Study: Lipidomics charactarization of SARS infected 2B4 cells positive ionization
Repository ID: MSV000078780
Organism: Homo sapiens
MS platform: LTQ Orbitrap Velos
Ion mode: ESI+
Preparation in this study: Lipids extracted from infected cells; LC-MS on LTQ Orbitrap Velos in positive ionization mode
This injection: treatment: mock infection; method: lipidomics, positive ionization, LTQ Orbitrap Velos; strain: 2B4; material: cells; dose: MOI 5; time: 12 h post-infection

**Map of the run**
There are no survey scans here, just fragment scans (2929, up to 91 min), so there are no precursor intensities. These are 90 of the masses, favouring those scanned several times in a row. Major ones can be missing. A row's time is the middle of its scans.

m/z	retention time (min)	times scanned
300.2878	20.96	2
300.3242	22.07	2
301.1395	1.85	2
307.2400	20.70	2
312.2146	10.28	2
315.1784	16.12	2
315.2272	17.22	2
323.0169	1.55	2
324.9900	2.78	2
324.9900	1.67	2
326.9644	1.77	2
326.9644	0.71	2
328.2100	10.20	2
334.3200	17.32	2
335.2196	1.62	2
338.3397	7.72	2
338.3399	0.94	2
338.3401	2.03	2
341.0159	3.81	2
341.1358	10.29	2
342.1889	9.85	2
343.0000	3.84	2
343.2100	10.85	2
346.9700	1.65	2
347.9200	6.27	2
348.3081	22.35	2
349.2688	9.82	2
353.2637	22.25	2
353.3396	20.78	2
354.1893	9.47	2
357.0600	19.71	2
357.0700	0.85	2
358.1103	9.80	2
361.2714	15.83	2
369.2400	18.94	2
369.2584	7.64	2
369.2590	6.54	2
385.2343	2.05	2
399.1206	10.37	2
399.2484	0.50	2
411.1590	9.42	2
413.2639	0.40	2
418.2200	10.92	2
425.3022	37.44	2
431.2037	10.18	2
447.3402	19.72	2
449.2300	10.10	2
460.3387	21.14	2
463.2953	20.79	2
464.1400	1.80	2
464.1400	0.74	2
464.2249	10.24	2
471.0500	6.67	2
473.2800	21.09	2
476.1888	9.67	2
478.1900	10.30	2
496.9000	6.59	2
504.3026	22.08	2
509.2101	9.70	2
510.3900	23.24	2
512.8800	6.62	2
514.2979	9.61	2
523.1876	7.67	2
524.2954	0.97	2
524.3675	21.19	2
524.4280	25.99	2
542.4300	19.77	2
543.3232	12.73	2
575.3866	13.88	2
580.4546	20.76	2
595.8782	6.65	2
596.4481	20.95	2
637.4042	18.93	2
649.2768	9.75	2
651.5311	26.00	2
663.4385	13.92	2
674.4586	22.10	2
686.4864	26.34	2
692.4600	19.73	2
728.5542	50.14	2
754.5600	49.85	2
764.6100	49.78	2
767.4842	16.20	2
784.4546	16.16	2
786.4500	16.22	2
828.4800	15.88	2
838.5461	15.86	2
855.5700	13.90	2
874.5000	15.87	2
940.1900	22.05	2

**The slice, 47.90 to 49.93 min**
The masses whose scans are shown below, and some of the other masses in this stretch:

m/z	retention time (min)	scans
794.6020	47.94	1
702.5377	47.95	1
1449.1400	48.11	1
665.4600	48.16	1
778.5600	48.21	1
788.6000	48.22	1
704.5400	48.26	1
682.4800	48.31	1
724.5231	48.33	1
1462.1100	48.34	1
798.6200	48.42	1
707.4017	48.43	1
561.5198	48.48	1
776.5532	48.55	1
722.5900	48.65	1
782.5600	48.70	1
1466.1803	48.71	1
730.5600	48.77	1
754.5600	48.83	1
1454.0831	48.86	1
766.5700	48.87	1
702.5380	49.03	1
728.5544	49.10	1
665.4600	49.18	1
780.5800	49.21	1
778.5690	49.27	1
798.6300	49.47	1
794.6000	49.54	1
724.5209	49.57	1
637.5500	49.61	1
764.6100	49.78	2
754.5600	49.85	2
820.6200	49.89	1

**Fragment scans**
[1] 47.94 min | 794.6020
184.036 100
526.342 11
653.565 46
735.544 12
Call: Best ion formula, uncertain: C46H85NO7P+. Confidence 0.79. Class: Glycerophospholipids. This scan alone may not settle the call.
Fragment ions:
- 184.036 = C4H11NO5P+

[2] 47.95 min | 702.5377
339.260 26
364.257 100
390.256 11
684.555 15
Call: Ion formula C39H77NO7P+; adduct and structure open. Confidence 0.92. Class: Glycerophospholipids. This scan alone may not settle the call.
Fragment ions:
- 364.257 = C18H39NO4P+

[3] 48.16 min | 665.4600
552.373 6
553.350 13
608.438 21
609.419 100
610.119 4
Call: Best ion formula, uncertain: C42H64O4P+. What was isolated is the M+2 isotope of that ion. Confidence 0.53.

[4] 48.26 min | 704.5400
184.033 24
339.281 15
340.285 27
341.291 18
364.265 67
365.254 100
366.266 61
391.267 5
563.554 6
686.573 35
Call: Best ion formula, uncertain: C42H74NO7+. This scan alone may not settle the call. Confidence 0.74.
Fragment ions:
- 340.285 = C20H38NO3+
- 366.266 = C21H36NO4+
- 391.267 = C20H39O7+
- 563.554 = C41H71+

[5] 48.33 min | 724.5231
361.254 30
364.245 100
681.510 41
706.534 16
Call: Best ion formula, uncertain: C41H75NO7P+. Confidence 0.79. Class: Glycerophospholipids. This scan alone may not settle the call.
Fragment ions:
- 364.245 = C21H34NO4+

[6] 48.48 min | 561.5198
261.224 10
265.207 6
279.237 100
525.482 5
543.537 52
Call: Best ion formula, uncertain: C37H69O3+. This scan alone may not settle the call. Some main peaks are unassigned, so the spectrum may be mixed.

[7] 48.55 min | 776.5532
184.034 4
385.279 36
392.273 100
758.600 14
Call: Best ion formula, uncertain: C45H79NO7P+. This scan alone may not settle the call. Confidence 0.62.
Fragment ions:
- 184.034 = C4H11NO5P+

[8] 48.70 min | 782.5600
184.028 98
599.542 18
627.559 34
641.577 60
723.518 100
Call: Best ion formula, uncertain: C44H81NO8P+. This scan alone may not settle the call. Confidence 0.66.
Fragment ions:
- 599.542 = C40H71O3+

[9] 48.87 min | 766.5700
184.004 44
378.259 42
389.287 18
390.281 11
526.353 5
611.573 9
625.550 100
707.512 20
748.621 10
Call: Best ion formula, uncertain: C44H81NO7P+. This scan alone may not settle the call. Confidence 0.67.
Fragment ions:
- 611.573 = C42H75O2+
- 625.550 = C42H73O3+

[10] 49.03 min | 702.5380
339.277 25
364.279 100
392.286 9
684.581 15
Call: Best ion formula, uncertain: C39H77NO7P+.

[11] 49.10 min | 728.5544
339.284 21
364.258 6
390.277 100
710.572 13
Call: Probably PE O-36:3, C41H78NO7P, as [M+H]+. This scan alone may not settle the call. Confidence 0.78.
Fragment ions:
- 364.258 = C18H39NO4P+

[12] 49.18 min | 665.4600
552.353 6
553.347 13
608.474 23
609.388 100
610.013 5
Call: Best ion formula, uncertain: C42H64O4P+. What was isolated is the M+2 isotope of that ion.

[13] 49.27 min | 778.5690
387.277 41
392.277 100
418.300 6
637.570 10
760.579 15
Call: Ion formula C45H81NO7P+; adduct and structure open. Confidence 0.93. Class: Glycerophospholipids. This scan alone may not settle the call.
Fragment ions:
- 392.277 = C23H38NO4+

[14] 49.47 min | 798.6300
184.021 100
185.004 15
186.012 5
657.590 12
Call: Best ion formula, uncertain: C46H89NO7P+. This scan alone may not settle the call. Some main peaks are unassigned, so the spectrum may be mixed.

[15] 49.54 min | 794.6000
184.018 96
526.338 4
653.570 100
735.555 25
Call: Best ion formula, uncertain: C46H85NO7P+. This scan alone may not settle the call.

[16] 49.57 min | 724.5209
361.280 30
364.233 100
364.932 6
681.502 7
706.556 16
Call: Best ion formula, uncertain: C41H75NO7P+. This scan alone may not settle the call.

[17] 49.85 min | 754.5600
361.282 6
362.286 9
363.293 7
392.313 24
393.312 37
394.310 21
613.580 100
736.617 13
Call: Candidate ion formulas, none certain: C41H82NNaO7P+, score 0.17.

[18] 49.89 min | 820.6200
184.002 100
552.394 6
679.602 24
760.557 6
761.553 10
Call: Neutral losses: C3H9N to 761.553, C2H8NO4P to 679.602.

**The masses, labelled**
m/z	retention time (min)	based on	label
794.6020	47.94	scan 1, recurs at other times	tentatively C46H85NO7P+ (perhaps background, or a peak's tail)
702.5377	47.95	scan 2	probably C39H77NO7P+
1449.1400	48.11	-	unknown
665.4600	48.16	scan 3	perhaps an isotope peak of C42H64O4P+
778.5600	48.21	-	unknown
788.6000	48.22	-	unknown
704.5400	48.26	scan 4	tentatively C42H74NO7+
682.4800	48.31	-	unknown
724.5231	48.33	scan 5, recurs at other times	tentatively C41H75NO7P+ (perhaps background, or a peak's tail)
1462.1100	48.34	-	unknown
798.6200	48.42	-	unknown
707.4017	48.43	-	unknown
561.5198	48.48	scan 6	tentatively C37H69O3+ (the spectrum may be mixed)
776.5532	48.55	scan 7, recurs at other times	tentatively C45H79NO7P+ (perhaps background, or a peak's tail)
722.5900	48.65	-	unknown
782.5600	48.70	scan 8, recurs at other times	tentatively C44H81NO8P+ (perhaps background, or a peak's tail)
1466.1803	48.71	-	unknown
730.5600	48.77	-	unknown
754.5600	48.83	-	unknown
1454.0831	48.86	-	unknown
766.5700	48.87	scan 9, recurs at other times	tentatively C44H81NO7P+ (perhaps background, or a peak's tail)
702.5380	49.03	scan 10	tentatively C39H77NO7P+
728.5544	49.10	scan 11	likely PE O-36:3, C41H78NO7P [M+H]+
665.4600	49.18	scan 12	perhaps an isotope peak of C42H64O4P+
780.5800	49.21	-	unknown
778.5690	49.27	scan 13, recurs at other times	probably C45H81NO7P+ (perhaps background, or a peak's tail)
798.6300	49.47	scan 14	tentatively C46H89NO7P+ (the spectrum may be mixed)
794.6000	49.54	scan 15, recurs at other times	tentatively C46H85NO7P+ (perhaps background, or a peak's tail)
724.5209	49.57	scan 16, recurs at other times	tentatively C41H75NO7P+ (perhaps background, or a peak's tail)
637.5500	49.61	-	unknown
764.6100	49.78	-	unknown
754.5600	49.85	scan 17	unknown
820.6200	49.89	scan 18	unknown